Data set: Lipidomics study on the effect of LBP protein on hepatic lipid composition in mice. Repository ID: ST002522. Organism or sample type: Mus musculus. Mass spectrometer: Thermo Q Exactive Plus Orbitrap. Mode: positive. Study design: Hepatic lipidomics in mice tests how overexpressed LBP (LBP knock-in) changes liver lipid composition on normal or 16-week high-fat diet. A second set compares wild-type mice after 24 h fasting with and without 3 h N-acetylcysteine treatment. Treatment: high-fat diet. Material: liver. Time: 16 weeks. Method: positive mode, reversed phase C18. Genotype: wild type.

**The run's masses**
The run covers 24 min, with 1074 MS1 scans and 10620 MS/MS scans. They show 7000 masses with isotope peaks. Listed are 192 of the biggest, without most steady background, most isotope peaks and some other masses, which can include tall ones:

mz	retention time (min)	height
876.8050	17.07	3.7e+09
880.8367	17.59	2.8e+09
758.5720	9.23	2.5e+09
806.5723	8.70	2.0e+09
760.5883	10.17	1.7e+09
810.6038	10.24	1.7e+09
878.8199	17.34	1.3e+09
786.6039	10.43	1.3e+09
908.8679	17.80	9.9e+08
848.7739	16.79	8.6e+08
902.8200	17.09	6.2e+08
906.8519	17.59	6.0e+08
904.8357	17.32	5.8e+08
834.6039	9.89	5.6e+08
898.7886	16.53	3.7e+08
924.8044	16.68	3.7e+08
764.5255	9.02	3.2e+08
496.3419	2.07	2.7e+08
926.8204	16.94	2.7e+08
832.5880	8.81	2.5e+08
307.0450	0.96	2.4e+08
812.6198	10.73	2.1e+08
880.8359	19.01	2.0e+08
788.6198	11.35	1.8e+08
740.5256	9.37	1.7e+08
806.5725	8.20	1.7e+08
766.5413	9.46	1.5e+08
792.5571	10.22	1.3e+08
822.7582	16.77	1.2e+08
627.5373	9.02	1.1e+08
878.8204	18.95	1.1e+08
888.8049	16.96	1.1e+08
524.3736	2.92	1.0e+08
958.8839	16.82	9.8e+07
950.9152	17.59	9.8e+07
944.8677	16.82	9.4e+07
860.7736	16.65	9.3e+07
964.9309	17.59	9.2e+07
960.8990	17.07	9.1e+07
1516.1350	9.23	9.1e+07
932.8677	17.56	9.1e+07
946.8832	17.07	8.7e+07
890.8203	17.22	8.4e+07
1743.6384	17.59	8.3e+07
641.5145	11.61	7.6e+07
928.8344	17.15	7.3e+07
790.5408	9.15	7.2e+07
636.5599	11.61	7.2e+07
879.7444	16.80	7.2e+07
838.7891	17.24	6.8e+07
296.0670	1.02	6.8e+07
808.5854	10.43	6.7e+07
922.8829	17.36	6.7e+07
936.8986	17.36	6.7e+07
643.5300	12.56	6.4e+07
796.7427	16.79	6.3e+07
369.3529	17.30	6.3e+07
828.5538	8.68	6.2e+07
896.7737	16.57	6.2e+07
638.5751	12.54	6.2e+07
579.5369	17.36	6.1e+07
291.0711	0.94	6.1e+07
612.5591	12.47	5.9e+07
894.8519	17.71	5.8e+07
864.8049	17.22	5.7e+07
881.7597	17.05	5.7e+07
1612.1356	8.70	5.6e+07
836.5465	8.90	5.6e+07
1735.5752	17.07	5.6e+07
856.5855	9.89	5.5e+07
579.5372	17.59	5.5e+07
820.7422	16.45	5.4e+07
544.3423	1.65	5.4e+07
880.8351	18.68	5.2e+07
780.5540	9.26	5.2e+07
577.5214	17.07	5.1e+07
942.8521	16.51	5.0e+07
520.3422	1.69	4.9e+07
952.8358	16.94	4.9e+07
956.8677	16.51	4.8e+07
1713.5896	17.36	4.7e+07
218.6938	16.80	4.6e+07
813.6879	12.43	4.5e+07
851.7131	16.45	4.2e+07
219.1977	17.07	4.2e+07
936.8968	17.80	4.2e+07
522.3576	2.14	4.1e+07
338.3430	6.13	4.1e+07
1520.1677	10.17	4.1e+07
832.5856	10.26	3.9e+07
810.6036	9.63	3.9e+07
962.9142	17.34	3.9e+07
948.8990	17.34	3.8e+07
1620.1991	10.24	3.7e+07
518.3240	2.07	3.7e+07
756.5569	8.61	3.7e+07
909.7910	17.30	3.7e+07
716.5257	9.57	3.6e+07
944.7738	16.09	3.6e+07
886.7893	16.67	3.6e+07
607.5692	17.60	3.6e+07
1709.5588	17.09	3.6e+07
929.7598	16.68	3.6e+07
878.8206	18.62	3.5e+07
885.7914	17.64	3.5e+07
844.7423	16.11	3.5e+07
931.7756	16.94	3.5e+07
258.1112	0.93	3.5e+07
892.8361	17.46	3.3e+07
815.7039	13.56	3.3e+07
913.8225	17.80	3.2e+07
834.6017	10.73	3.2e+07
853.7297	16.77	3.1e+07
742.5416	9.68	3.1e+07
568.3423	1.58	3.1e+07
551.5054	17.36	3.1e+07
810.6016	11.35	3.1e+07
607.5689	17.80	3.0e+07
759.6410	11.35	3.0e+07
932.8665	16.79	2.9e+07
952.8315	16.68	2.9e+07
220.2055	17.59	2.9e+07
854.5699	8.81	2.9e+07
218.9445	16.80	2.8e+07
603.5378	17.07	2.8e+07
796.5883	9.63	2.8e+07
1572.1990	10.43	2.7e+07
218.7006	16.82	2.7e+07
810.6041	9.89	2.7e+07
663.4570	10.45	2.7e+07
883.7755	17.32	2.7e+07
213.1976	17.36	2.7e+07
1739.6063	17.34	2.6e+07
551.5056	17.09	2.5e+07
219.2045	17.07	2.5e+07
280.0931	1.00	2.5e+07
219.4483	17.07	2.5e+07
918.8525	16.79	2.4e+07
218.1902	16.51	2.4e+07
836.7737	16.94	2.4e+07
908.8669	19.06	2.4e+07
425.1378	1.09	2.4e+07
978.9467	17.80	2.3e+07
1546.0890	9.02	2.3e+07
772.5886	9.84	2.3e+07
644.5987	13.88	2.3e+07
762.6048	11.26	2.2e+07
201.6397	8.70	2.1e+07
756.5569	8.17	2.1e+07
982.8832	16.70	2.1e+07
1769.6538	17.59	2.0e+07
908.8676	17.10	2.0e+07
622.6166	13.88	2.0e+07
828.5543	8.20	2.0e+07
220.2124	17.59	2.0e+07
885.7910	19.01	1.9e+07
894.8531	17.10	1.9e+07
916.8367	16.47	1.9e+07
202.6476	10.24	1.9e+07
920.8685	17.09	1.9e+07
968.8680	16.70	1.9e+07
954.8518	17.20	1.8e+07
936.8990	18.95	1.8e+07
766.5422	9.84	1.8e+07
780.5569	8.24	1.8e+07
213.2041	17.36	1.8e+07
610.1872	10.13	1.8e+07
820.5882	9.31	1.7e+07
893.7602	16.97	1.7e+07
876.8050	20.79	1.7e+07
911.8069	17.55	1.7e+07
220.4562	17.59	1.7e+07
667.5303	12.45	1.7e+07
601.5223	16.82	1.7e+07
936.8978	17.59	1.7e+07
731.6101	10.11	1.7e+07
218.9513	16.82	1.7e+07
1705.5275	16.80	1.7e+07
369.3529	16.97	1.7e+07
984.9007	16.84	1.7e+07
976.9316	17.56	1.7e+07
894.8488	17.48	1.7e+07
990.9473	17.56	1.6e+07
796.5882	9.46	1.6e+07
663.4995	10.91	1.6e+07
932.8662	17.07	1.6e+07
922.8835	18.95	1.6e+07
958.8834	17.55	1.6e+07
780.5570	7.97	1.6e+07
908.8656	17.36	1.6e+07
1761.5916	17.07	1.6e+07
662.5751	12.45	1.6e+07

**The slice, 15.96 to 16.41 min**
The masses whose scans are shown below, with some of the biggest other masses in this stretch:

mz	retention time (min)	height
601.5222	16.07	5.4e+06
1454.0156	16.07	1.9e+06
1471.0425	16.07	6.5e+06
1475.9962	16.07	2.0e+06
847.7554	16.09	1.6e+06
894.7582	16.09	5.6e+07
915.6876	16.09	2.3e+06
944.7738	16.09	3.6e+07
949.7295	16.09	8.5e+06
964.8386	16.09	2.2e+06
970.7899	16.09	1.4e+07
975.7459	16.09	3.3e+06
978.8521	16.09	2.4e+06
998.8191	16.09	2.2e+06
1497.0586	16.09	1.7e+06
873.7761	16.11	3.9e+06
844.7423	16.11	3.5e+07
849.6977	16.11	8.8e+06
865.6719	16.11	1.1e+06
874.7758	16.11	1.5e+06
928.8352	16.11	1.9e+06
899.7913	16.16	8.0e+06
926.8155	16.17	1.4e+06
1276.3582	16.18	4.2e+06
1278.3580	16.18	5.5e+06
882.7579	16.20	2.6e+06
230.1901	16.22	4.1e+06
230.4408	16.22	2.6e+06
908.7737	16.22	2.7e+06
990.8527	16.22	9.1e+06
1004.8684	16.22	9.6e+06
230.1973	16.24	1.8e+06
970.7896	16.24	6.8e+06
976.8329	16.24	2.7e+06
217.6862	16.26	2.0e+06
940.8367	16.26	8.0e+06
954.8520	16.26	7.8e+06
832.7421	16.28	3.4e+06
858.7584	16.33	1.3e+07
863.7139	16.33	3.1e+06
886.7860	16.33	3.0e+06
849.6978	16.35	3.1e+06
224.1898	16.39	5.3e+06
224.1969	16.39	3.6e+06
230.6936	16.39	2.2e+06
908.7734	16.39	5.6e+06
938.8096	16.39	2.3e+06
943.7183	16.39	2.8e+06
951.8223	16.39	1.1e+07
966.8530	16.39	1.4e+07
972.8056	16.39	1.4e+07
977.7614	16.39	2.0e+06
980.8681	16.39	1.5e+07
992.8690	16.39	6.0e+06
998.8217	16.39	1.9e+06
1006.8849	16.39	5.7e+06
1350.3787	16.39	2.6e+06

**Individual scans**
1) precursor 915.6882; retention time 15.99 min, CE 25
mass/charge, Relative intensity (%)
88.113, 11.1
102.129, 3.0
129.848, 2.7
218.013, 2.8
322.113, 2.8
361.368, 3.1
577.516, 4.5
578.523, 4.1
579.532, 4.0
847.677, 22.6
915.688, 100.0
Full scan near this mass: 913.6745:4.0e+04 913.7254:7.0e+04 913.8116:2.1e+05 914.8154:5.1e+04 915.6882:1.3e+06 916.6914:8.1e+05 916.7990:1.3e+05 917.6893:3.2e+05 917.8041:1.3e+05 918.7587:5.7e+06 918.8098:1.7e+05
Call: Composition C57H96KO6+; not identified further. This ion alone may not settle the call.

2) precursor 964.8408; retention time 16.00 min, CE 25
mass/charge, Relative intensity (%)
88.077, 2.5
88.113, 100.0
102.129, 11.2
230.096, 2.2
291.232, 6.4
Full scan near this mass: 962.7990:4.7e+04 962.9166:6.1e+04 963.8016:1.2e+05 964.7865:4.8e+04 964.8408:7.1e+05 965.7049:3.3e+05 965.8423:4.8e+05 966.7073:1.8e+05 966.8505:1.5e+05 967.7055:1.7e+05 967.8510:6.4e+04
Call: Tentative composition C62H110NO6+. A better scan would help confirm this.
Peak assignments:
  102.129 C6H16N+
  88.113 C5H14N+

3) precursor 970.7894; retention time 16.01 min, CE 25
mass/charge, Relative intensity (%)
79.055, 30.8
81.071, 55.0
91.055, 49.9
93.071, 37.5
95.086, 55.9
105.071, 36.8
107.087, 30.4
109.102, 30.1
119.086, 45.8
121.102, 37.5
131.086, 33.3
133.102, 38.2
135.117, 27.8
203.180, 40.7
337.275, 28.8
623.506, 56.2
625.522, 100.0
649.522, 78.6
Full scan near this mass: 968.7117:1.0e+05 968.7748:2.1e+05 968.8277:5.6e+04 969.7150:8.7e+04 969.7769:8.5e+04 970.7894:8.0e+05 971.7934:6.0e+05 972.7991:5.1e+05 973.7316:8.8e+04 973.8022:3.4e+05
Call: Composition C63H104NO6+; not identified further. Class: Glycerolipids.
Peak assignments:
  649.522 C43H69O4+
  623.506 C41H67O4+
  203.180 C15H23+
  135.117 C10H15+
  133.102 C10H13+
  131.086 C10H11+
  121.102 C9H13+
  119.086 C9H11+
  109.102 C8H13+
  107.087 C8H11+
  105.071 C8H9+
  95.086 C7H11+
  93.071 C7H9+
  91.055 C7H7+
  81.071 C6H9+
  79.055 C6H7+

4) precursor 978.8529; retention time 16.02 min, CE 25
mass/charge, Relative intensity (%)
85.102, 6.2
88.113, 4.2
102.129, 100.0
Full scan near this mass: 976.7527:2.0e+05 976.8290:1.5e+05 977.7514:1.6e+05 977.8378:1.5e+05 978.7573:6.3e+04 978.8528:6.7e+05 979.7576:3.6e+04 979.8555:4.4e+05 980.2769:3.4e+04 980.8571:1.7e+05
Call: Tentative composition C63H112NO6+.
Peak assignments:
  85.102 C6H13+

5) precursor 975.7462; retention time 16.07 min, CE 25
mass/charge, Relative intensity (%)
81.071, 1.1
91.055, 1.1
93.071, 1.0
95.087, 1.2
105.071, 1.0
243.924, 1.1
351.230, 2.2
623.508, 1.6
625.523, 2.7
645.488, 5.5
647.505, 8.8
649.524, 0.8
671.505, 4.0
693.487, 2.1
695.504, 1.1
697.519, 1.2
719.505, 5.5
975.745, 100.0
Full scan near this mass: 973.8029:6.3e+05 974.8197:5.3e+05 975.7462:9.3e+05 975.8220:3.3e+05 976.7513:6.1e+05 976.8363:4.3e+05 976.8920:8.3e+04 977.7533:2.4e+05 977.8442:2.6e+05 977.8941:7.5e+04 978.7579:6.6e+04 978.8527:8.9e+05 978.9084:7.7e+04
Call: Tentative composition C63H100NaO6+.
Peak assignments:
  975.745 C63H100NaO6+ (precursor)
  719.505 C47H68NaO4+
  671.505 C43H68NaO4+
  647.505 C41H68NaO4+
  105.071 C8H9+
  95.087 C7H11+
  93.071 C7H9+
  91.055 C7H7+
  81.071 C6H9+

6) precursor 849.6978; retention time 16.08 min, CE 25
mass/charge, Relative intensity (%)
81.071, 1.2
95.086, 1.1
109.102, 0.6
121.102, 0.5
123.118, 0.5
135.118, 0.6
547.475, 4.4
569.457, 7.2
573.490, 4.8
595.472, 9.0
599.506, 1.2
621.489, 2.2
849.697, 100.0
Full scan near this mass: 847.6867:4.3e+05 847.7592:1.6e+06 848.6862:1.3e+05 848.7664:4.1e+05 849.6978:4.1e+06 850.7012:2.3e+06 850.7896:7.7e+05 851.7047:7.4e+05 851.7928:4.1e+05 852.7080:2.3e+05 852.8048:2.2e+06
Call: Composition C53H94NaO6+; not identified further. Class: Glycerolipids.
Peak assignments:
  849.697 C53H94NaO6+ (precursor)
  621.489 C39H66NaO4+
  599.506 C37H68NaO4+
  573.490 C35H66NaO4+
  569.457 C35H62NaO4+
  135.118 C10H15+
  123.118 C9H15+
  121.102 C9H13+
  109.102 C8H13+
  95.086 C7H11+
  81.071 C6H9+

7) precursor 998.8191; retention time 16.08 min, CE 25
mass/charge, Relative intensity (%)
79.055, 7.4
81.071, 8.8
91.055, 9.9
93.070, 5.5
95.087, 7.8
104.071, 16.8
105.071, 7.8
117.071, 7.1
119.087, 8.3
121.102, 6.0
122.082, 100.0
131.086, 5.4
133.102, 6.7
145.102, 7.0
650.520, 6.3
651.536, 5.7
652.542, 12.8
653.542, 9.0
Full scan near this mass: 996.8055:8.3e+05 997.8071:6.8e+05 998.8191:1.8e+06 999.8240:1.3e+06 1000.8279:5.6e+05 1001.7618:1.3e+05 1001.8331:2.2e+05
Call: Composition C65H108NO6+; not identified further. Class: Glycerolipids. A better scan would help confirm this.
Peak assignments:
  650.520 C42H68NO4+
  145.102 C11H13+
  133.102 C10H13+
  131.086 C10H11+
  121.102 C9H13+
  119.087 C9H11+
  117.071 C9H9+
  105.071 C8H9+
  95.087 C7H11+
  93.070 C7H9+
  91.055 C7H7+
  81.071 C6H9+
  79.055 C6H7+

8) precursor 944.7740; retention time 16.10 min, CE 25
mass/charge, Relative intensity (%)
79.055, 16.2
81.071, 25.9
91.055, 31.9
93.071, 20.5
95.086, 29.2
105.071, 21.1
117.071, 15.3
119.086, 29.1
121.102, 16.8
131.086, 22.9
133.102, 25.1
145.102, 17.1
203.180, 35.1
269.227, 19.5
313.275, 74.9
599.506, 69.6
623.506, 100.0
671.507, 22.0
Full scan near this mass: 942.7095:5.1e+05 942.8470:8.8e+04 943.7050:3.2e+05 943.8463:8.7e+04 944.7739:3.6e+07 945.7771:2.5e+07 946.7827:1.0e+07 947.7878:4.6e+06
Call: [M+NH4]+ of TG 58:10, C61H98O6 (rule-based lipid annotation).
Peak assignments:
  671.507 C45H67O4+
  623.506 C41H67O4+
  599.506 C39H67O4+
  203.180 C15H23+
  145.102 C11H13+
  133.102 C10H13+
  131.086 C10H11+
  121.102 C9H13+
  119.086 C9H11+
  117.071 C9H9+
  105.071 C8H9+
  95.086 C7H11+
  93.071 C7H9+
  91.055 C7H7+
  81.071 C6H9+
  79.055 C6H7+

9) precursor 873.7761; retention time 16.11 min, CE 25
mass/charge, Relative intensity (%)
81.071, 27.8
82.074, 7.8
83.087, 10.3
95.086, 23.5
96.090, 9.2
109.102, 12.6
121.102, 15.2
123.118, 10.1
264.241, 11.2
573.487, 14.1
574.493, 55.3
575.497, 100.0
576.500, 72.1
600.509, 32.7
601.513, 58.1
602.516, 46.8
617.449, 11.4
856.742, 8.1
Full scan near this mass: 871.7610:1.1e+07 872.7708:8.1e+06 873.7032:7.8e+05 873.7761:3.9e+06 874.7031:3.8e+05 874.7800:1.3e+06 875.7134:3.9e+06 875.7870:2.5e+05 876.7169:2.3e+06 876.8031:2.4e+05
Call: Composition C55H102NO6+; not identified further. Class: Glycerolipids. The selected precursor is its M+1 isotope peak.

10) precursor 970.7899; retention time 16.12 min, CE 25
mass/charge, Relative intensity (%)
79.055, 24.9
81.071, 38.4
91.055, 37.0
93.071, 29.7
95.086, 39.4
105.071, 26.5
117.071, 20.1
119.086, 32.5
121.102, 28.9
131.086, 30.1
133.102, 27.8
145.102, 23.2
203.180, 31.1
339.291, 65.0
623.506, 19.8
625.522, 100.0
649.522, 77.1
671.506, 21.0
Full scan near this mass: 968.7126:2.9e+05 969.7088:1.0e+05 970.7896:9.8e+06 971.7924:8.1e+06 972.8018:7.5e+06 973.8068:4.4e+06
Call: Lipid: TG 60:11 (C63H100O6, [M+NH4]+).
Peak assignments:
  671.506 C45H67O4+
  625.522 C41H69O4+
  203.180 C15H23+
  145.102 C11H13+
  133.102 C10H13+
  131.086 C10H11+
  121.102 C9H13+
  119.086 C9H11+
  117.071 C9H9+
  105.071 C8H9+
  95.086 C7H11+
  93.071 C7H9+
  91.055 C7H7+
  81.071 C6H9+
  79.055 C6H7+

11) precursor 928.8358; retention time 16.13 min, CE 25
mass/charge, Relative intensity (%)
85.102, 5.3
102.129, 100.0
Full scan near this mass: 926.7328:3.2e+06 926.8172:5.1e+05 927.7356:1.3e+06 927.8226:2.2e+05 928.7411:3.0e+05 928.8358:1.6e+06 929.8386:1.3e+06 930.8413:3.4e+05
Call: Tentative composition C59H110NO6+.
Peak assignments:
  85.102 C6H13+

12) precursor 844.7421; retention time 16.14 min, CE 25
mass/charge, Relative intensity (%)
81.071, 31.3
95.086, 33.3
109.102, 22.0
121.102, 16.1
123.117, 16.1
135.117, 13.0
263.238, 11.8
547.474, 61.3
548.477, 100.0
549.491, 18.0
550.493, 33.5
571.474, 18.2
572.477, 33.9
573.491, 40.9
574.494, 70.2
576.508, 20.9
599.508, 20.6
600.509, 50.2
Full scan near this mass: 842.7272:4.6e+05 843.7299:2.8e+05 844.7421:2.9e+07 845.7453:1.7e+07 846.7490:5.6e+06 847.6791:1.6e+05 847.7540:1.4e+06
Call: Appears at about the same time as scan 6, and together they fit one molecule, C53H94O6, as [M+Na]+ there and [M+NH4]+ here. Lipid: TG 50:4 (C53H94O6, [M+NH4]+).
Peak assignments:
  599.508 C39H67O4+
  573.491 C37H65O4+
  549.491 C35H65O4+
  263.238 C18H31O+
  135.117 C10H15+
  123.117 C9H15+
  121.102 C9H13+
  109.102 C8H13+
  95.086 C7H11+
  81.071 C6H9+

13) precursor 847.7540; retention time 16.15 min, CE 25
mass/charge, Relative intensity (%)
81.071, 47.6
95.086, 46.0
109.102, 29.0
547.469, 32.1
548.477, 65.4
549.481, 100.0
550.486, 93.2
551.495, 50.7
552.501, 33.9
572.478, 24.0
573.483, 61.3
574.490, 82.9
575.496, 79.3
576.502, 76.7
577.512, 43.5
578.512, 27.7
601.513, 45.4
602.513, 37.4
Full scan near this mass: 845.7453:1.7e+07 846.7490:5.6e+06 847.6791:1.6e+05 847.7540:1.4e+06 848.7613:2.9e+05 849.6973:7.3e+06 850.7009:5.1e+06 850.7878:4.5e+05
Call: Composition C52H99N2O6+; not identified further. This ion alone may not settle the call.
Peak assignments:
  601.513 C38H67NO4+•
  577.512 C36H67NO4+•
  576.502 C36H66NO4+
  575.496 C36H65NO4+•
  574.490 C36H64NO4+
  550.486 C34H64NO4+
  549.481 C34H63NO4+•
  109.102 C8H13+
  95.086 C7H11+
  81.071 C6H9+

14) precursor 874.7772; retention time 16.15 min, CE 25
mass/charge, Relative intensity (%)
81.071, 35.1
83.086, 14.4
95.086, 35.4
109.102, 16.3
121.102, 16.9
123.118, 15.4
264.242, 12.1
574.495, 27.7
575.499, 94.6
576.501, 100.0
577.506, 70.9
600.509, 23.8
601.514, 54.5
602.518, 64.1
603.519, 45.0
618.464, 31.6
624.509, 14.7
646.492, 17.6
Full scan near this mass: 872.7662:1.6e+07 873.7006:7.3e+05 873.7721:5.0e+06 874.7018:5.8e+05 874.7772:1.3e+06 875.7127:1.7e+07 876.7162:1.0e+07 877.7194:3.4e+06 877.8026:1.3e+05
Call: Tentative composition C55H102NO6+. The selected precursor is its M+2 isotope peak.

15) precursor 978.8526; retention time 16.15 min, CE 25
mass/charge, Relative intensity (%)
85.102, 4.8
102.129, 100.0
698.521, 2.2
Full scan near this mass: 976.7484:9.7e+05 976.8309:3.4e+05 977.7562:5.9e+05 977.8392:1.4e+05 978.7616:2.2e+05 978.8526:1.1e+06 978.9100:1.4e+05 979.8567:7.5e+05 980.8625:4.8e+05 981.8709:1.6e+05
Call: Tentative composition C63H112NO6+.
Peak assignments:
  85.102 C6H13+

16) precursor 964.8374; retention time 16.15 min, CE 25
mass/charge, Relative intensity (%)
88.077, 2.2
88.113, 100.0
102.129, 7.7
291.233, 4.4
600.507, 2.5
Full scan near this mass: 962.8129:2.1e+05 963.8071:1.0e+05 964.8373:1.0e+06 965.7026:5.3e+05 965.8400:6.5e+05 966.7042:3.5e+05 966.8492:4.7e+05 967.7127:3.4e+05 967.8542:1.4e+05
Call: Tentative composition C62H110NO6+. A better scan would help confirm this.
Peak assignments:
  291.233 C19H31O2+
  102.129 C6H16N+
  88.113 C5H14N+

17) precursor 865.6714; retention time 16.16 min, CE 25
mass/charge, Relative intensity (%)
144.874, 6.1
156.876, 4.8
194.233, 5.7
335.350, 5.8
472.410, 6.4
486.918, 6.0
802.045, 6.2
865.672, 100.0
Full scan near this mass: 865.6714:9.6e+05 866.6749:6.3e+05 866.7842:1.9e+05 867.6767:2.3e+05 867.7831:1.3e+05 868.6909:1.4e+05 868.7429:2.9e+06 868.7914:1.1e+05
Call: Appears at about the same time as scan 12, and together they fit one molecule, C53H94O6, as [M+NH4]+ there and [M+K]+ here. So this ion is probably C53H94KO6+.

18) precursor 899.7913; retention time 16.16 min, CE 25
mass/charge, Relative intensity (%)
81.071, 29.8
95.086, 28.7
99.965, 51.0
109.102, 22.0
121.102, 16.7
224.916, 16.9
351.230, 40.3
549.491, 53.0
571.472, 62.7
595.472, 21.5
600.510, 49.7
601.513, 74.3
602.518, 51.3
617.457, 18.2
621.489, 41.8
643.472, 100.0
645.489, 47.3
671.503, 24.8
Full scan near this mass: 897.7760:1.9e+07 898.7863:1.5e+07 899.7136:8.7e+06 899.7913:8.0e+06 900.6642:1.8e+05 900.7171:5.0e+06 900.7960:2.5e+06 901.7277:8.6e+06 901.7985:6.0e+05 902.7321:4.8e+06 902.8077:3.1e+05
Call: Tentative composition C57H104NO6+. The selected precursor is its M+1 isotope peak. The spectrum may be mixed.

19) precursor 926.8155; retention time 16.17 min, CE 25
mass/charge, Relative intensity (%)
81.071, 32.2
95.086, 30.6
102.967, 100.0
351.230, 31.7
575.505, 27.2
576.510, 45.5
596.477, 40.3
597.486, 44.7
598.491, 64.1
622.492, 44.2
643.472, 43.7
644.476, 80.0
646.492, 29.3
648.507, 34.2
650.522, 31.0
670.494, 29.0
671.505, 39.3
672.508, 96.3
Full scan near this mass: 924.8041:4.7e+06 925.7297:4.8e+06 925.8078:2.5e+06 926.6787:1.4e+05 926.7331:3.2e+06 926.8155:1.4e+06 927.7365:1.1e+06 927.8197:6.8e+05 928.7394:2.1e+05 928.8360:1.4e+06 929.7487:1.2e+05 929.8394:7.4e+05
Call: Tentative composition C59H106NO6+. The selected precursor is its M+2 isotope peak. The spectrum may be mixed.

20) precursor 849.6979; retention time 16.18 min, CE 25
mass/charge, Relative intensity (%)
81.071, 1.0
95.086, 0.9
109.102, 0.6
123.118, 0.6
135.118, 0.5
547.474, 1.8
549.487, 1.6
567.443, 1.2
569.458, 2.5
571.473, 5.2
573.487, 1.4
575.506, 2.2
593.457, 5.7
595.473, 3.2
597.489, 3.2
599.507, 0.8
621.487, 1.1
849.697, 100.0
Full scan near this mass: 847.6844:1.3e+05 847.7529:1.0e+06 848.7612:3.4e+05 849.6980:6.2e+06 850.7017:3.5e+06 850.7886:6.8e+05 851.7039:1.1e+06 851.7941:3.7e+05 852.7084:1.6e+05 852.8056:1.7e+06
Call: Comes out with scan 12, and together they fit one molecule, C53H94O6, as [M+NH4]+ there and [M+Na]+ here. The ion is then C53H94NaO6+.
Peak assignments:
  849.697 C53H94NaO6+ (precursor)
  597.489 C37H66NaO4+
  595.473 C37H64NaO4+
  571.473 C35H64NaO4+
  569.458 C35H62NaO4+
  567.443 C35H60NaO4+
  547.474 C33H64NaO4+
  135.118 C10H15+
  123.118 C9H15+
  109.102 C8H13+
  95.086 C7H11+
  81.071 C6H9+

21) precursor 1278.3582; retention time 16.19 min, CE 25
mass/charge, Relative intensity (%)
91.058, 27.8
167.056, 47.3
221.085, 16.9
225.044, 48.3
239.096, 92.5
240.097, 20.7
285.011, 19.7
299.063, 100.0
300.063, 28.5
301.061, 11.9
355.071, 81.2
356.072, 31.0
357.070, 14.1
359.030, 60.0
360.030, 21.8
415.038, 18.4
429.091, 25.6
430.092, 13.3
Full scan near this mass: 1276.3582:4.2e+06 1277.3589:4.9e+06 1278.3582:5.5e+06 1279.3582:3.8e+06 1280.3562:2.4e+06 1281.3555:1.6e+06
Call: Reads as siloxane background ion.

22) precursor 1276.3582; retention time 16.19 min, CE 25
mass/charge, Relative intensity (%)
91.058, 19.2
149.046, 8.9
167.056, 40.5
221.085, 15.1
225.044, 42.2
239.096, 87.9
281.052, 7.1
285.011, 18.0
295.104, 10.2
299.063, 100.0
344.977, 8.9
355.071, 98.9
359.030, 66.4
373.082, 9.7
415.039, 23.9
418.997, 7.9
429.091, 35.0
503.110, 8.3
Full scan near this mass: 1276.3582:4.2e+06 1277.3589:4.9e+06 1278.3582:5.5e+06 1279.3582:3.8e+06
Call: Reads as siloxane background ion.

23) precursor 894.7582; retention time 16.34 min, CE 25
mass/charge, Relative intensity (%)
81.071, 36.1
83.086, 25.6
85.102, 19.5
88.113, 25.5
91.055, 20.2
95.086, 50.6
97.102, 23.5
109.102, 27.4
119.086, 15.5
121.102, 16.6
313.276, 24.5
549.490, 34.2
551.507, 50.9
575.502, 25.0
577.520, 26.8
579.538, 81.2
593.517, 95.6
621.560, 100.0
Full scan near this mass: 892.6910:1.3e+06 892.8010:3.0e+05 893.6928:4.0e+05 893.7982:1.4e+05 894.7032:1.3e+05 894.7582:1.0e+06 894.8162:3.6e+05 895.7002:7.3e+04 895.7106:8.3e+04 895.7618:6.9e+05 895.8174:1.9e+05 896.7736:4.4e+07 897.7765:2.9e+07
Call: Composition C57H100NO6+; not identified further. Class: Glycerolipids.
Peak assignments:
  593.517 C37H69O5+
  579.538 C37H71O4+
  551.507 C35H67O4+
  313.276 C19H37O3+
  121.102 C9H13+
  119.086 C9H11+
  109.102 C8H13+
  97.102 C7H13+
  95.086 C7H11+
  91.055 C7H7+
  85.102 C6H13+
  83.086 C6H11+
  81.071 C6H9+

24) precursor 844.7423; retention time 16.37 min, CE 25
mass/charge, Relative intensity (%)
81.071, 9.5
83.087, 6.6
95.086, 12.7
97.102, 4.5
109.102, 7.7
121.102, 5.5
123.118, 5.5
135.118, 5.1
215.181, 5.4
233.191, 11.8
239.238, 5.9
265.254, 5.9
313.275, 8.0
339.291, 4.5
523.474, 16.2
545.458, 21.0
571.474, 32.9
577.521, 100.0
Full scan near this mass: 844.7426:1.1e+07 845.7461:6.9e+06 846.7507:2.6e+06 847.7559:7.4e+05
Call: This mass peaks at the same time as that of scan 6, and the two masses fit one molecule, C53H94O6, as [M+Na]+ there and [M+NH4]+ here. triacylglycerol; TG 50:4; C53H94O6; [M+NH4]+.
Peak assignments:
  339.291 C21H39O3+
  233.191 C16H25O+
  215.181 C16H23+
  135.118 C10H15+
  123.118 C9H15+
  121.102 C9H13+
  109.102 C8H13+
  97.102 C7H13+
  95.086 C7H11+
  83.087 C6H11+
  81.071 C6H9+

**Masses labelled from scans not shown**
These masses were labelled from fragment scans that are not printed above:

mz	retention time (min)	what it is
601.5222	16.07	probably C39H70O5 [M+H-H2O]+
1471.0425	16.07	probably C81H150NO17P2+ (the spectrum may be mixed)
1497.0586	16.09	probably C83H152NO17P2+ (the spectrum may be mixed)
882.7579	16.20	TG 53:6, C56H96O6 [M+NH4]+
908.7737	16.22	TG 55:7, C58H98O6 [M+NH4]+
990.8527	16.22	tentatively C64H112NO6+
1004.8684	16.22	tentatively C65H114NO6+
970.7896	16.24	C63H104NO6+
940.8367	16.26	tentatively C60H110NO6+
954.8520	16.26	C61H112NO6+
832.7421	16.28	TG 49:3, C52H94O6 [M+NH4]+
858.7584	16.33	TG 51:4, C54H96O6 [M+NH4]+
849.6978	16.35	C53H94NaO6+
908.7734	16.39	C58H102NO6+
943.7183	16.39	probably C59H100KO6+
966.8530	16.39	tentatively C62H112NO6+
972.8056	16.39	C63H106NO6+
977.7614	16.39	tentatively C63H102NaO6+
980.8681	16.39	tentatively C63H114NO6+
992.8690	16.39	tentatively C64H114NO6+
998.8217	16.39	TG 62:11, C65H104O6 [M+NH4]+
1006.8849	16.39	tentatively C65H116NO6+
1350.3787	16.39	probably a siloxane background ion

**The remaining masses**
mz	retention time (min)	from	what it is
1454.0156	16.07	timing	probably [M+H]+ of the molecule that gives 1471.0425 (C81H146O17P2)
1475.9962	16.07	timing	probably [M+Na]+ of the molecule that gives 1471.0425 (C81H146O17P2)
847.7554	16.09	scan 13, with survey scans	probably an isotope peak of 844.7423, and not the ion that its scan alone suggests
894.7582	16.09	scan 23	C57H100NO6+
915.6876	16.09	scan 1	probably C57H96KO6+
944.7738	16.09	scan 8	TG 58:10, C61H98O6 [M+NH4]+
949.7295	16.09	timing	probably [M+Na]+ of the molecule that gives 944.7738 (TG 58:10)
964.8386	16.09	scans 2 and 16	tentatively C62H110NO6+
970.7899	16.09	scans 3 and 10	TG 60:11, C63H100O6 [M+NH4]+
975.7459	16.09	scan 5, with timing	probably [M+Na]+ of the molecule that gives 970.7899 (TG 60:11)
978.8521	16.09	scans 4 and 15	tentatively C63H112NO6+
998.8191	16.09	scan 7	probably C65H108NO6+
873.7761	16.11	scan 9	perhaps an isotope peak of C55H102NO6+
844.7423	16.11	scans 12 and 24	TG 50:4, C53H94O6 [M+NH4]+
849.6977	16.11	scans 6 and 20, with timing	probably [M+Na]+ of the molecule that gives 844.7423 (TG 50:4)
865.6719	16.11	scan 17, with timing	probably [M+K]+ of the molecule that gives 844.7423 (TG 50:4)
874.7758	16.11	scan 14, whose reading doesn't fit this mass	unlabelled
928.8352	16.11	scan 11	tentatively C59H110NO6+
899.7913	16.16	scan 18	perhaps an isotope peak of C57H104NO6+
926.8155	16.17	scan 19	perhaps an isotope peak of C59H106NO6+
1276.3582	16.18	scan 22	probably a siloxane background ion
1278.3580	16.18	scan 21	probably a siloxane background ion
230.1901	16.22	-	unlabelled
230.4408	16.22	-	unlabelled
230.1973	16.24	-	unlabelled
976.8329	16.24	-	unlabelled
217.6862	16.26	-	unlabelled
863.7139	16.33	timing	probably [M+Na]+ of the molecule that gives 858.7584 (TG 51:4)
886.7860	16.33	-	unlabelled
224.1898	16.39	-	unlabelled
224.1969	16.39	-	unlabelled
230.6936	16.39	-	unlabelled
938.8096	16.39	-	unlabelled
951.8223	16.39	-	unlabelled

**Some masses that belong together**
- At 16.07 min, 3 masses probably come from one molecule, C81H146O17P2: 1471.0425 [M+NH4]+, 1454.0156 [M+H]+ and 1475.9962 [M+Na]+.
- At 16.09 min, 2 masses probably come from one molecule, TG 58:10 (C61H98O6): 944.7738 [M+NH4]+ and 949.7295 [M+Na]+.
- At 16.09 min, 2 masses probably come from one molecule, TG 60:11 (C63H100O6): 970.7899 [M+NH4]+ and 975.7459 [M+Na]+.
- At 16.11 min, 3 masses probably come from one molecule, TG 50:4 (C53H94O6): 844.7423 [M+NH4]+, 849.6977 [M+Na]+ and 865.6719 [M+K]+.
- At 16.33 min, 2 masses probably come from one molecule, TG 51:4 (C54H96O6): 858.7584 [M+NH4]+ and 863.7139 [M+Na]+.